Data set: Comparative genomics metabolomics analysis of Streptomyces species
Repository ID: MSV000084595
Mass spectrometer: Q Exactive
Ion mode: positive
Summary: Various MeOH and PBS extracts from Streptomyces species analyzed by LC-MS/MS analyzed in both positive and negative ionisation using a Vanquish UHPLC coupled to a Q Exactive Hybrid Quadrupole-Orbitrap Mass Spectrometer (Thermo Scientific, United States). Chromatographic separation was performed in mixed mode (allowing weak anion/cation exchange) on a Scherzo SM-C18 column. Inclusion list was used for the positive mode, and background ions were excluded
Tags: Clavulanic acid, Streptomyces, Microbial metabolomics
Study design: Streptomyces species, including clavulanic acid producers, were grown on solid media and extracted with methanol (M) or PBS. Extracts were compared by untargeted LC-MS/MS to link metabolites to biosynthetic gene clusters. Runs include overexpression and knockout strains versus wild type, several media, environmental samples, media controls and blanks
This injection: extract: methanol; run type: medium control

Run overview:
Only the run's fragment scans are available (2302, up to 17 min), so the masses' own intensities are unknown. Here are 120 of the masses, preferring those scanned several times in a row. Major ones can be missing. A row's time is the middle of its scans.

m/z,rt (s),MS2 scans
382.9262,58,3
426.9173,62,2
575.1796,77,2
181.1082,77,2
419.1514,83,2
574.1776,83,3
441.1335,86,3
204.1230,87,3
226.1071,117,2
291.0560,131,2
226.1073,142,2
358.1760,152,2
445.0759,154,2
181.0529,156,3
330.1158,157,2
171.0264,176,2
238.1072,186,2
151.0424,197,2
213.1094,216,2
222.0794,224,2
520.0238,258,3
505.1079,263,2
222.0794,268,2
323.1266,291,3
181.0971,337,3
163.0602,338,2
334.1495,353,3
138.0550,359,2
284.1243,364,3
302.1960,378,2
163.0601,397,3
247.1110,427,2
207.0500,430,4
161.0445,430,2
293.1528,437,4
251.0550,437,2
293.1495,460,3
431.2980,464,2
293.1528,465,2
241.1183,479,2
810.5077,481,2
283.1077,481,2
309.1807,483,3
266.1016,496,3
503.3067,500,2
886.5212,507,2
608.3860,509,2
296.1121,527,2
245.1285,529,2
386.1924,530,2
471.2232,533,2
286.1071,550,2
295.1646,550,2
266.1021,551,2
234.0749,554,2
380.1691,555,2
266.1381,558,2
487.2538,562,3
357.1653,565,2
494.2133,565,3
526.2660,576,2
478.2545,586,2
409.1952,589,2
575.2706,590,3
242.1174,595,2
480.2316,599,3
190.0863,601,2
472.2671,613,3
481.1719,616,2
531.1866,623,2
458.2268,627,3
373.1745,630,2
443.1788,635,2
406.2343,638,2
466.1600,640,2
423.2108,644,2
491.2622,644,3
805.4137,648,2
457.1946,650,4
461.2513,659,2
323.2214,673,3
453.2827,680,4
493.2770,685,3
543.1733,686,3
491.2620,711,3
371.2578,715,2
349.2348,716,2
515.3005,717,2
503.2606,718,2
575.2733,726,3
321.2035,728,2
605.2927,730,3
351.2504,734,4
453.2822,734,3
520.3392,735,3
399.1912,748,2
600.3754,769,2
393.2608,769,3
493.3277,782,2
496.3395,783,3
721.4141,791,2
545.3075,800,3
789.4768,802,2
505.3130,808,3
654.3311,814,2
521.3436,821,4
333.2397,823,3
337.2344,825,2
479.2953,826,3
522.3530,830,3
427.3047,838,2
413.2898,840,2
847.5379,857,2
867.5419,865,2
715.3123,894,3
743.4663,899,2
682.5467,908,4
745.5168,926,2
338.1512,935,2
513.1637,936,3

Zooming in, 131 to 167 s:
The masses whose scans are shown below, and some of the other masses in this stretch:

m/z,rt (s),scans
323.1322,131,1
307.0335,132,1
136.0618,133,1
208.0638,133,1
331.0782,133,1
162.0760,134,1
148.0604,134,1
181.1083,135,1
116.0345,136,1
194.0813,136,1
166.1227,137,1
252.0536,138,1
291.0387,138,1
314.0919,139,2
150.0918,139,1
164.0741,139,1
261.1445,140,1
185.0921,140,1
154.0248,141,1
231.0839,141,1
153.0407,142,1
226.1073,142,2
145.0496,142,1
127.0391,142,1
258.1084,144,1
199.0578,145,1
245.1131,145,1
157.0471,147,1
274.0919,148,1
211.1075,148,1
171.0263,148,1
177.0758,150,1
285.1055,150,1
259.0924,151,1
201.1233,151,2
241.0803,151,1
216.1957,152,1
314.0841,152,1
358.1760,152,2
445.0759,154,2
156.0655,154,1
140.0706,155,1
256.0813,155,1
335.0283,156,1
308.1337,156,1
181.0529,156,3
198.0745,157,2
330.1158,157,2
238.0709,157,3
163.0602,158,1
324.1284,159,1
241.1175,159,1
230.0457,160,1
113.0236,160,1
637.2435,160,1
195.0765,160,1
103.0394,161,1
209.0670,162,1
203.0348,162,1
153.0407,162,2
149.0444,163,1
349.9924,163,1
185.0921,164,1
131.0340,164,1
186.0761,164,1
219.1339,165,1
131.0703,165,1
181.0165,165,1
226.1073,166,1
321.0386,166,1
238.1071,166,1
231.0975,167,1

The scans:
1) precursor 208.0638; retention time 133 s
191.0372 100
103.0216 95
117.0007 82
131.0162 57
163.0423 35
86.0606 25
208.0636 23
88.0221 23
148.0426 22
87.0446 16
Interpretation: Likely formula C7H13NO4S ([M+H]+, ion C7H14NO4S+). Estimated probability 0.97. Class: Carboxylic acids and derivatives.
Peak assignments: 208.0636 C7H14NO4S+ (precursor); 191.0372 C7H11O4S+; 163.0423 C6H11O3S+; 148.0426 C5H10NO2S+; 131.0162 C5H7O2S+; 117.0007 C4H5O2S+; 103.0216 C4H7OS+; 88.0221 C3H6NS+; 87.0446 C4H7O2+; 86.0606 C4H8NO+

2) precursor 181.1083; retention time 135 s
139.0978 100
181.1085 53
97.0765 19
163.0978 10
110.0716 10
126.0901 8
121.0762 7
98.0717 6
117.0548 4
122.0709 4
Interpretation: Composition C8H13N4O+; not identified further. Estimated probability 1.00.
Peak assignments: 181.1085 C8H13N4O+ (precursor); 163.0978 C8H11N4+; 139.0978 C6H11N4+; 121.0762 C7H9N2+; 110.0716 C5H8N3+; 98.0717 C4H8N3+; 97.0765 C5H9N2+

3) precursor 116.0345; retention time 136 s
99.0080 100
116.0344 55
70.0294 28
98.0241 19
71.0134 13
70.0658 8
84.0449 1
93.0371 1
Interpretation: Composition C4H6NO3+; not identified further. Estimated probability 1.00.
Peak assignments: 116.0344 C4H6NO3+ (precursor); 99.0080 C4H3O3+; 98.0241 C4H4NO2+; 71.0134 C3H3O2+; 70.0294 C3H4NO+

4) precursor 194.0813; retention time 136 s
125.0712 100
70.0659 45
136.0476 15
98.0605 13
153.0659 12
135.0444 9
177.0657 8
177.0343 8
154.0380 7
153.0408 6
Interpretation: Composition C10H12NO3+; not identified further. This scan alone may not settle the call. Some main peaks are unassigned, so the spectrum may be mixed.

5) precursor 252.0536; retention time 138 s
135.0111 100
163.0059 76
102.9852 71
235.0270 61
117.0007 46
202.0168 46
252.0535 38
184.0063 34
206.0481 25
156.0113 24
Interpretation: Likely formula C8H13NO6S ([M+H]+, ion C8H14NO6S+). Estimated probability 0.97.
Peak assignments: 252.0535 C8H14NO6S+ (precursor); 235.0270 C8H11O6S+; 206.0481 C7H12NO4S+; 202.0168 C7H8NO4S+; 184.0063 C7H6NO3S+; 163.0059 C5H7O4S+; 156.0113 C6H6NO2S+; 135.0111 C4H7O3S+; 117.0007 C4H5O2S+; 102.9852 C3H3O2S+
Candidates for C8H13NO6S [M+H]+, with the chance of each: COC(=O)CC(SCC(N)C(=O)O)C(=O)O 0.11; COC(=O)C(CC(=O)O)SCC(N)C(=O)O 0.09; not listed 0.80

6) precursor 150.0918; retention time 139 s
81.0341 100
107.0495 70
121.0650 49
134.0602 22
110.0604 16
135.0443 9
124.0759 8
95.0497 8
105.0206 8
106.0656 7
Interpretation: Composition C9H12NO+; not identified further. Estimated probability 0.96.
Peak assignments: 134.0602 C8H8NO+; 124.0759 C7H10NO+; 121.0650 C8H9O+; 110.0604 C6H8NO+; 107.0495 C7H7O+; 106.0656 C7H8N+; 95.0497 C6H7O+; 81.0341 C5H5O+

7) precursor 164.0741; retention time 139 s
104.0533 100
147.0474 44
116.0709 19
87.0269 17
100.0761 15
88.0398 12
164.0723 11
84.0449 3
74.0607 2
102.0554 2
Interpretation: Composition C6H14NO2S+; not identified further. Estimated probability 1.00. Class: Carboxylic acids and derivatives.
Peak assignments: 164.0723 C6H14NO2S+ (precursor); 147.0474 C6H11O2S+; 116.0709 C5H10NO2+; 104.0533 C4H10NS+; 100.0761 C5H10NO+; 88.0398 C3H6NO2+; 87.0269 C4H7S+

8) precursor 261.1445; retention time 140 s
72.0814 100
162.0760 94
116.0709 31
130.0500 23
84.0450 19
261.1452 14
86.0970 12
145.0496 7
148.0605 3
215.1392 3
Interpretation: Likely formula C11H20N2O5 ([M+H]+, ion C11H21N2O5+). Estimated probability 0.94.
Peak assignments: 261.1452 C11H21N2O5+ (precursor); 162.0760 C6H12NO4+; 145.0496 C6H9O4+; 130.0500 C5H8NO3+; 116.0709 C5H10NO2+; 86.0970 C5H12N+; 84.0450 C4H6NO+; 72.0814 C4H10N+

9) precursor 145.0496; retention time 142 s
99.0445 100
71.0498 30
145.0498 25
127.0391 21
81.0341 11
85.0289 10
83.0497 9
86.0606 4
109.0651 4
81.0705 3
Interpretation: Composition C6H9O4+; not identified further. Estimated probability 1.00.
Peak assignments: 145.0498 C6H9O4+ (precursor); 127.0391 C6H7O3+; 99.0445 C5H7O2+; 85.0289 C4H5O2+; 83.0497 C5H7O+; 81.0341 C5H5O+; 71.0498 C4H7O+

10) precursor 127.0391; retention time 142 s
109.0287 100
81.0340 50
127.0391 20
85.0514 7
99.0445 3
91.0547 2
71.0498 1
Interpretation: Composition C6H7O3+; not identified further. Estimated probability 1.00.
Peak assignments: 127.0391 C6H7O3+ (precursor); 109.0287 C6H5O2+; 81.0340 C5H5O+

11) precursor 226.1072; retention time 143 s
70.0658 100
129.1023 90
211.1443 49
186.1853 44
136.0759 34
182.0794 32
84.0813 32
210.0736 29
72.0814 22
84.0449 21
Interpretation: Likely formula C11H15NO4 ([M+H]+, ion C11H16NO4+).

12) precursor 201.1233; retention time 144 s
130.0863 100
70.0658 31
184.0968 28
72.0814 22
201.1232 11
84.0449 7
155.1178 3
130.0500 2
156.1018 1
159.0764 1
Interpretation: Best ion formula, uncertain: C9H17N2O3+. Possibly formed in the source. Estimated probability 0.86.
Peak assignments: 201.1232 C9H17N2O3+ (precursor); 184.0968 C9H14NO3+; 130.0863 C6H12NO2+; 84.0449 C4H6NO+; 72.0814 C4H10N+; 70.0658 C4H8N+

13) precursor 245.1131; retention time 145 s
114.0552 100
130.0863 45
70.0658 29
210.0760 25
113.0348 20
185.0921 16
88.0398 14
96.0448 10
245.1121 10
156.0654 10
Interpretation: Composition C10H17N2O5+; not identified further. Estimated probability 0.99. Class: Carboxylic acids and derivatives.
Peak assignments: 245.1121 C10H17N2O5+ (precursor); 210.0760 C10H12NO4+; 185.0921 C8H13N2O3+; 156.0654 C7H10NO3+; 130.0863 C6H12NO2+; 114.0552 C5H8NO2+; 113.0348 C4H5N2O2+; 96.0448 C5H6NO+; 88.0398 C3H6NO2+; 70.0658 C4H8N+

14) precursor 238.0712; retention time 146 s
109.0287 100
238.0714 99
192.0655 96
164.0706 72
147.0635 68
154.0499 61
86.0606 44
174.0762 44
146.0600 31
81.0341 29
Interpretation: Composition C11H12NO5+; not identified further. Estimated probability 1.00.
Peak assignments: 238.0714 C11H12NO5+ (precursor); 192.0655 C10H10NO3+; 164.0706 C9H10NO2+; 154.0499 C7H8NO3+; 146.0600 C9H8NO+; 109.0287 C6H5O2+; 86.0606 C4H8NO+; 81.0341 C5H5O+

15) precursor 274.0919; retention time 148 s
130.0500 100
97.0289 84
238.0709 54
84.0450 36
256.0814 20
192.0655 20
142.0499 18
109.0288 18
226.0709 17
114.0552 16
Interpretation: Composition C11H16NO7+; not identified further. Estimated probability 0.99.
Peak assignments: 256.0814 C11H14NO6+; 238.0709 C11H12NO5+; 226.0709 C10H12NO5+; 192.0655 C10H10NO3+; 142.0499 C6H8NO3+; 130.0500 C5H8NO3+; 114.0552 C5H8NO2+; 109.0288 C6H5O2+; 97.0289 C5H5O2+; 84.0450 C4H6NO+
Candidates for C11H17NO8 [M+H-H2O]+, with the chance of each: N-Fructosyl pyroglutamate, O=C(O)C1CCC(=O)N1CC1(O)OC(CO)C(O)C1O 0.12; O=C(O)C1CCC(=O)N1CC1(O)OCC(O)C(O)C1O 0.07; O=C(CN1C(=O)CCC1C(=O)O)C(O)C(O)C(O)CO 0.04; not listed 0.77

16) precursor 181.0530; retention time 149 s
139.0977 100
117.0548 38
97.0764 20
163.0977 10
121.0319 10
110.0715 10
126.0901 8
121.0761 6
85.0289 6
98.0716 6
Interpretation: Best ion formula, uncertain: C6H13O4S+. This spectrum alone may not be enough to confirm it. Some main peaks are unassigned, so the spectrum may be mixed.

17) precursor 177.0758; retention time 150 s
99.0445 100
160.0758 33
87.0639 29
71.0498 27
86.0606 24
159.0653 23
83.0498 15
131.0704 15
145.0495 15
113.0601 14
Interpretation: Likely formula C7H12O5 ([M+H]+, ion C7H13O5+). Estimated probability 0.94.
Peak assignments: 159.0653 C7H11O4+; 145.0495 C6H9O4+; 131.0704 C6H11O3+; 113.0601 C6H9O2+; 99.0445 C5H7O2+; 83.0498 C5H7O+; 71.0498 C4H7O+

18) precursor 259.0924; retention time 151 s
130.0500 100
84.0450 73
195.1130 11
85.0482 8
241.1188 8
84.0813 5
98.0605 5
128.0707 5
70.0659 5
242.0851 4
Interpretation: Composition C10H15N2O6+; not identified further. Estimated probability 1.00. Class: Carboxylic acids and derivatives.
Peak assignments: 130.0500 C5H8NO3+; 128.0707 C6H10NO2+; 98.0605 C5H8NO+; 84.0813 C5H10N+; 84.0450 C4H6NO+; 70.0659 C4H8N+

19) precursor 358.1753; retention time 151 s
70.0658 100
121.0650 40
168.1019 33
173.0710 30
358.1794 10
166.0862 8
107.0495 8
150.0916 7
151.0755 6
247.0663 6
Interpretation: Fragments with one fitting formula: 150.0916 C9H12NO+, 121.0650 C8H9O+, 107.0495 C7H7O+.

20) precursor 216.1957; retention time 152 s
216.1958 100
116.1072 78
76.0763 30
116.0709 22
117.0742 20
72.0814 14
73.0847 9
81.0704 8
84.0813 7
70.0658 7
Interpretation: Likely formula C12H25NO2 ([M+H]+, ion C12H26NO2+). Estimated probability 0.93.
Peak assignments: 216.1958 C12H26NO2+ (precursor); 116.1072 C6H14NO+; 116.0709 C5H10NO2+; 84.0813 C5H10N+; 81.0704 C6H9+; 76.0763 C3H10NO+; 72.0814 C4H10N+; 70.0658 C4H8N+
Candidates, with the chance of each: 1-(2-hydroxypropyl)-2,2,6,6-tetramethylpiperidin-4-ol, CC(O)CN1C(C)(C)CC(O)CC1(C)C as [M+H]+ 0.15; 1-(3-hydroxypropyl)-2,2,6,6-tetramethylpiperidin-4-ol, CC1(C)CC(O)CC(C)(C)N1CCCO as [M+H]+ (in silico) 0.08; CC1(C)CC(O)CC(C)(C)[N+]1(C)CCO as [M]+ 0.03; not listed 0.74

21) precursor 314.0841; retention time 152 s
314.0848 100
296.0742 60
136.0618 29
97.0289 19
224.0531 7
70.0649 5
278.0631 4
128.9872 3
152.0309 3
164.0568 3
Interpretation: Tentatively N-Fructosyl pyroglutamate, O=C(O)C1CCC(=O)N1CC1(O)OC(CO)C(O)C1O or a related isomer (C11H17NO8, [M+Na]+). Estimated probability 0.52.
Peak assignments: 314.0848 C11H17NNaO8+ (precursor); 296.0742 C11H15NNaO7+; 224.0531 C8H11NNaO5+; 97.0289 C5H5O2+; 70.0649 C4H8N+
Candidates for C11H17NO8 [M+Na]+, with the chance of each: N-Fructosyl pyroglutamate, O=C(O)C1CCC(=O)N1CC1(O)OC(CO)C(O)C1O 0.16; O=C(O)C1CCC(=O)N1CC1(O)OCC(O)C(O)C1O 0.08; O=C(CN1C(=O)CCC1C(=O)O)C(O)C(O)C(O)CO 0.05; not listed 0.71

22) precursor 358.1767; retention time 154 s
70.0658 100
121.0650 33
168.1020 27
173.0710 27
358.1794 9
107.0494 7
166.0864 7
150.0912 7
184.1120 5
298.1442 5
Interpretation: Fragments with one fitting formula: 150.0912 C9H12NO+, 121.0650 C8H9O+, 107.0494 C7H7O+.

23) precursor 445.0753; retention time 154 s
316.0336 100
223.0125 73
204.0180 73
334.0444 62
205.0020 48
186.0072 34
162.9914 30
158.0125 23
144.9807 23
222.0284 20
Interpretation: Likely metal adduct ion. Estimated probability 0.61.

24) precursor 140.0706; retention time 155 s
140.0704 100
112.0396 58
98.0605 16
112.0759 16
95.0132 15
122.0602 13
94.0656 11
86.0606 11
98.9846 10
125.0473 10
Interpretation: Composition C7H10NO2+; not identified further. Estimated probability 1.00.
Peak assignments: 140.0704 C7H10NO2+ (precursor); 125.0473 C6H7NO2+•; 122.0602 C7H8NO+; 112.0759 C6H10NO+; 112.0396 C5H6NO2+; 98.0605 C5H8NO+; 95.0132 C5H3O2+; 94.0656 C6H8N+; 86.0606 C4H8NO+

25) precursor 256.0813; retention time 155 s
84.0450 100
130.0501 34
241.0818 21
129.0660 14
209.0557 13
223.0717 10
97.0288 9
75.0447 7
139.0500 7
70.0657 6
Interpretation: Composition C11H14NO6+; not identified further. Estimated probability 0.91.
Peak assignments: 130.0501 C5H8NO3+; 97.0288 C5H5O2+; 84.0450 C4H6NO+; 75.0447 C3H7O2+; 70.0657 C4H8N+
Candidates for C11H13NO6 [M+H]+, with the chance of each: ribosylnicotinic acid, O=C([O-])c1ccc[n+](C2OC(CO)C(O)C2O)c1 0.31; not listed 0.69

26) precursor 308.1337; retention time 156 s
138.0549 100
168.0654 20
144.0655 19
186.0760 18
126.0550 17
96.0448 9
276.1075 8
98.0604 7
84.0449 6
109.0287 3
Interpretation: Likely formula C12H21NO8 ([M+H]+, ion C12H22NO8+). Estimated probability 0.99.
Peak assignments: 276.1075 C11H18NO7+; 186.0760 C8H12NO4+; 168.0654 C8H10NO3+; 144.0655 C6H10NO3+; 138.0549 C7H8NO2+; 126.0550 C6H8NO2+; 98.0604 C5H8NO+; 96.0448 C5H6NO+; 84.0449 C4H6NO+
Candidates for C12H21NO8 [M+H]+, with the chance of each: COC1OC(CO)C(O)C(OC(C)C(=O)O)C1NC(C)=O 0.47; not listed 0.53

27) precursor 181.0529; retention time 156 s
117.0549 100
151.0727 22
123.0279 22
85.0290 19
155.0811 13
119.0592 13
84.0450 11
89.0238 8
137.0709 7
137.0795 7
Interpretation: Best ion formula, uncertain: C6H13O4S+. Estimated probability 0.65.
Peak assignments: 117.0549 C5H9O3+; 89.0238 C3H5O3+; 85.0290 C4H5O2+

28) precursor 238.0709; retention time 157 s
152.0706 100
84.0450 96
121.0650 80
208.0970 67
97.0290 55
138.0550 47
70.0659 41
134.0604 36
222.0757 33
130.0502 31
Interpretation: Composition C11H12NO5+; not identified further. Estimated probability 0.93.
Peak assignments: 152.0706 C8H10NO2+; 138.0550 C7H8NO2+; 134.0604 C8H8NO+; 130.0502 C5H8NO3+; 121.0650 C8H9O+; 97.0290 C5H5O2+; 84.0450 C4H6NO+; 70.0659 C4H8N+

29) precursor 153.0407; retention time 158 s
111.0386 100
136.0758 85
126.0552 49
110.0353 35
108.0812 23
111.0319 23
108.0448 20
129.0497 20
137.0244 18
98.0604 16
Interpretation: Likely formula C5H4N4O2 ([M+H]+, ion C5H5N4O2+). Some main peaks are unassigned, so the spectrum may be mixed.

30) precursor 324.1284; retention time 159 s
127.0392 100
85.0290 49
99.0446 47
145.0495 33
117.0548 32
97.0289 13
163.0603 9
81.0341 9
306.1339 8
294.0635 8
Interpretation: Likely formula C12H18O9 ([M+NH4]+, ion C12H22NO9+). Estimated probability 0.95.
Peak assignments: 163.0603 C6H11O5+; 145.0495 C6H9O4+; 127.0392 C6H7O3+; 117.0548 C5H9O3+; 99.0446 C5H7O2+; 97.0289 C5H5O2+; 85.0290 C4H5O2+; 81.0341 C5H5O+

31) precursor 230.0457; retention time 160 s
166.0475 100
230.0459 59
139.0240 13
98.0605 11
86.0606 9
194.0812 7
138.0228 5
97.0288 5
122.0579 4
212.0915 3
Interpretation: Likely formula C7H13NO4S ([M+Na]+, ion C7H13NNaO4S+). Estimated probability 0.97.
Peak assignments: 230.0459 C7H13NNaO4S+ (precursor); 166.0475 C6H9NNaO3+; 138.0228 C3H8NO3S+; 98.0605 C5H8NO+; 97.0288 C5H5O2+; 86.0606 C4H8NO+
Candidates for C7H13NO4S [M+Na]+, with the chance of each: N-Acetylmethionine sulfoxide, CC(=O)NC(CCS(C)=O)C(=O)O 0.44; not listed 0.56

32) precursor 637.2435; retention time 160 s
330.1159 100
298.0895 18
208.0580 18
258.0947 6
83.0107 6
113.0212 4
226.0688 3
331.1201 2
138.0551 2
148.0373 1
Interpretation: Appears at about the same time as scan 26, and the two masses fit one molecule, C12H21NO8, as [M+H]+ there and [2M+Na]+ here. So this ion is probably C24H42N2NaO16+.
Peak assignments: 298.0895 C11H17NNaO7+; 258.0947 C9H17NNaO6+; 208.0580 C8H11NNaO4+; 113.0212 C3H6NaO3+; 83.0107 C2H4NaO2+

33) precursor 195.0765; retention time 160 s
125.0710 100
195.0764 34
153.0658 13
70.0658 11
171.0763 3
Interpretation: Composition C9H11N2O3+; not identified further. Estimated probability 1.00.
Peak assignments: 195.0764 C9H11N2O3+ (precursor); 153.0658 C7H9N2O2+; 125.0710 C6H9N2O+; 70.0658 C4H8N+

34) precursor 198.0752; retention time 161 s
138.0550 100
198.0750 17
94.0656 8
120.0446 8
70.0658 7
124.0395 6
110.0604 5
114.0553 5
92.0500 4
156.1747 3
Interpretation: Neutral losses: C2H4O2 to 138.0550. Fragments with one fitting formula: 138.0550 C7H8NO2+, 124.0395 C6H6NO2+, 114.0553 C5H8NO2+, 110.0604 C6H8NO+, 94.0656 C6H8N+.

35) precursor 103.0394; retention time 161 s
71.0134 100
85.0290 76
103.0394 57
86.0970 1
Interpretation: Likely formula C4H6O3 ([M+H]+, ion C4H7O3+). Estimated probability 0.90.
Peak assignments: 103.0394 C4H7O3+ (precursor); 85.0290 C4H5O2+; 71.0134 C3H3O2+
Candidates for C4H6O3 [M+H]+, with the chance of each: Methyl 3-oxopropanoate, COC(=O)CC=O 0.07; Acetoacetic acid, CC(=O)CC(=O)O 0.03; not listed 0.90

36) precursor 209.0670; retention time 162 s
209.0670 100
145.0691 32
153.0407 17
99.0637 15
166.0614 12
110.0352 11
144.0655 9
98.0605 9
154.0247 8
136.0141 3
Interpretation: Best ion formula, uncertain: C7H14NO4S+. What was isolated is the M+1 isotope of that ion.

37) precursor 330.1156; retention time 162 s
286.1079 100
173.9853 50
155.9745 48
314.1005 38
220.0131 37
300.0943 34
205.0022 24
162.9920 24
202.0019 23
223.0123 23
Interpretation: Comes out with scan 26, and together they fit one molecule, C12H21NO8, as [M+H]+ there and [M+Na]+ here. So this ion is probably C12H21NNaO8+.

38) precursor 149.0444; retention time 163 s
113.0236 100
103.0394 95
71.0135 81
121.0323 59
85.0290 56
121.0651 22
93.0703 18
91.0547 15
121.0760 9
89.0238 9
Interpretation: Likely formula C5H8O5 ([M+H]+, ion C5H9O5+). Estimated probability 0.97.
Peak assignments: 113.0236 C5H5O3+; 103.0394 C4H7O3+; 89.0238 C3H5O3+; 85.0290 C4H5O2+; 71.0135 C3H3O2+

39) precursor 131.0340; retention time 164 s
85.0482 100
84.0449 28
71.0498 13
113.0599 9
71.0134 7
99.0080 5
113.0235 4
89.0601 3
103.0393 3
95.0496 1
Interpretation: Appears at about the same time as scan 38, and the two masses fit one molecule, C5H8O5, as [M+H]+ there and [M+H-H2O]+ here. That would make the ion C5H7O4+.

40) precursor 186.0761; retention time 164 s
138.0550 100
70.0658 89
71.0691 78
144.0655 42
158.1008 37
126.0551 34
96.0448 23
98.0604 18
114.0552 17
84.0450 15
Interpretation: Composition C8H12NO4+; not identified further. Estimated probability 1.00.
Peak assignments: 144.0655 C6H10NO3+; 138.0550 C7H8NO2+; 126.0551 C6H8NO2+; 114.0552 C5H8NO2+; 98.0604 C5H8NO+; 96.0448 C5H6NO+; 84.0450 C4H6NO+; 70.0658 C4H8N+

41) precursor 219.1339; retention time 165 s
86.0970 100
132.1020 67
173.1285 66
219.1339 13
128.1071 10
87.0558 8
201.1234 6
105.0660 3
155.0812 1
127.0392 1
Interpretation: Likely formula C9H18N2O4 ([M+H]+, ion C9H19N2O4+). Estimated probability 0.97.
Peak assignments: 219.1339 C9H19N2O4+ (precursor); 201.1234 C9H17N2O3+; 173.1285 C8H17N2O2+; 132.1020 C6H14NO2+; 128.1071 C7H14NO+; 87.0558 C3H7N2O+; 86.0970 C5H12N+

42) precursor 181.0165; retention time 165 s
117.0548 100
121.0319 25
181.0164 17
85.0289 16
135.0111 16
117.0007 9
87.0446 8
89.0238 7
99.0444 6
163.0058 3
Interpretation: Composition C5H9O5S+; not identified further. Estimated probability 0.90.
Peak assignments: 181.0164 C5H9O5S+ (precursor); 135.0111 C4H7O3S+; 117.0548 C5H9O3+; 117.0007 C4H5O2S+; 99.0444 C5H7O2+; 89.0238 C3H5O3+; 87.0446 C4H7O2+; 85.0289 C4H5O2+

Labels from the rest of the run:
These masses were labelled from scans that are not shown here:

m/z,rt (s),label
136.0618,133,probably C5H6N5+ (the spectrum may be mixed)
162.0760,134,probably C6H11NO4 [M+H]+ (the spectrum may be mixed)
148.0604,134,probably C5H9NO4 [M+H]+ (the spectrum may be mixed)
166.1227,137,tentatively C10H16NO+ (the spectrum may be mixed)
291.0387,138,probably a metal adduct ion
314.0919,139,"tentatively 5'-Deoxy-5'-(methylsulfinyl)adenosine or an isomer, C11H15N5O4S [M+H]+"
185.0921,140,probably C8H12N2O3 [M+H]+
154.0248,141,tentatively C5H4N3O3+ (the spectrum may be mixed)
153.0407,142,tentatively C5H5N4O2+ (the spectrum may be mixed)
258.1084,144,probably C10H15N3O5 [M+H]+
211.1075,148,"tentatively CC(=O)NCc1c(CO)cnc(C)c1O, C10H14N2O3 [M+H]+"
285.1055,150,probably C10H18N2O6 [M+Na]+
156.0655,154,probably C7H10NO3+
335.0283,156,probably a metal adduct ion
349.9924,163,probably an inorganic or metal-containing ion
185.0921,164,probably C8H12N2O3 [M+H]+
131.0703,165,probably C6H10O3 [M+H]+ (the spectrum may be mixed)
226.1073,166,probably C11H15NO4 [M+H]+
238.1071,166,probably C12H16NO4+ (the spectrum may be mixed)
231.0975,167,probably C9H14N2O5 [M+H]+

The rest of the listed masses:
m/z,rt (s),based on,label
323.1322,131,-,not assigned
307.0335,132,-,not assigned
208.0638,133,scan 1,probably C7H13NO4S [M+H]+
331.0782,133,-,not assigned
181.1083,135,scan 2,C8H13N4O+
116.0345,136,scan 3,C4H6NO3+
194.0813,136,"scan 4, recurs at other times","probably C10H12NO3+ (the spectrum may be mixed) (perhaps background, or a peak's tail)"
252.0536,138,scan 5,probably C8H13NO6S [M+H]+
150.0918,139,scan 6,C9H12NO+
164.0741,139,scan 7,C6H14NO2S+
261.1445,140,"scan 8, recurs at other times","probably C11H20N2O5 [M+H]+ (perhaps background, or a peak's tail)"
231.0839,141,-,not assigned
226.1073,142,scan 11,probably C11H15NO4 [M+H]+
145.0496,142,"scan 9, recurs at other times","C6H9O4+ (perhaps background, or a peak's tail)"
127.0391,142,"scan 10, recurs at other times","C6H7O3+ (perhaps background, or a peak's tail)"
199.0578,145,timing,probably [M+Na]+ of the molecule that gives 177.0758 (C7H12O5)
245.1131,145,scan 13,C10H17N2O5+
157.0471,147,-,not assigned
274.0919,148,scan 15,C11H16NO7+
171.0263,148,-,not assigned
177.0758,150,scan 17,probably C7H12O5 [M+H]+
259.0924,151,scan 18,C10H15N2O6+
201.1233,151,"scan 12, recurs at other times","tentatively C9H17N2O3+ (perhaps background, or a peak's tail)"
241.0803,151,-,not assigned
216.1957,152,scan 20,probably C12H25NO2 [M+H]+
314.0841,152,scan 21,"tentatively N-Fructosyl pyroglutamate or an isomer, C11H17NO8 [M+Na]+"
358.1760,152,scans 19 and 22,not assigned
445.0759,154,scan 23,probably a metal adduct ion
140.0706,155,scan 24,C7H10NO2+
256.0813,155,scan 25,C11H14NO6+
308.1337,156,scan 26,probably C12H21NO8 [M+H]+
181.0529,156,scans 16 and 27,tentatively C6H13O4S+ (the spectrum may be mixed)
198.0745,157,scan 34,not assigned
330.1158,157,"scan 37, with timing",probably [M+Na]+ of the molecule that gives 308.1337 (C12H21NO8)
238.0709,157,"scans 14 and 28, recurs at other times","C11H12NO5+ (perhaps background, or a peak's tail)"
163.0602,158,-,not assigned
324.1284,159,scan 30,probably C12H18O9 [M+NH4]+
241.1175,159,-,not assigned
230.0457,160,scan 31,probably C7H13NO4S [M+Na]+
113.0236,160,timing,probably [M+H-2H2O]+ of the molecule that gives 149.0444 (C5H8O5)
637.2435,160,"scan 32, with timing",probably [2M+Na]+ of the molecule that gives 308.1337 (C12H21NO8)
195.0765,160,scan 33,C9H11N2O3+
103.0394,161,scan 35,probably C4H6O3 [M+H]+
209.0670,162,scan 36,perhaps an isotope peak of C7H14NO4S+
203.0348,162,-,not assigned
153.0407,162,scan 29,probably C5H4N4O2 [M+H]+ (the spectrum may be mixed)
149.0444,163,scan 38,probably C5H8O5 [M+H]+
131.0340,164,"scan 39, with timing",probably [M+H-H2O]+ of the molecule that gives 149.0444 (C5H8O5)
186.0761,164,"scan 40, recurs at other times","C8H12NO4+ (perhaps background, or a peak's tail)"
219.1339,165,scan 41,probably C9H18N2O4 [M+H]+
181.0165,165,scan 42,C5H9O5S+
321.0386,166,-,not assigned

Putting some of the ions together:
- At 150 s, 2 masses probably come from one molecule, C7H12O5: 177.0758 [M+H]+ and 199.0578 [M+Na]+.
- At 156 s, 3 masses probably come from one molecule, C12H21NO8: 308.1337 [M+H]+, 330.1158 [M+Na]+ and 637.2435 [2M+Na]+.
- At 163 s, 3 masses probably come from one molecule, C5H8O5: 149.0444 [M+H]+, 131.0340 [M+H-H2O]+ and 113.0236 [M+H-2H2O]+.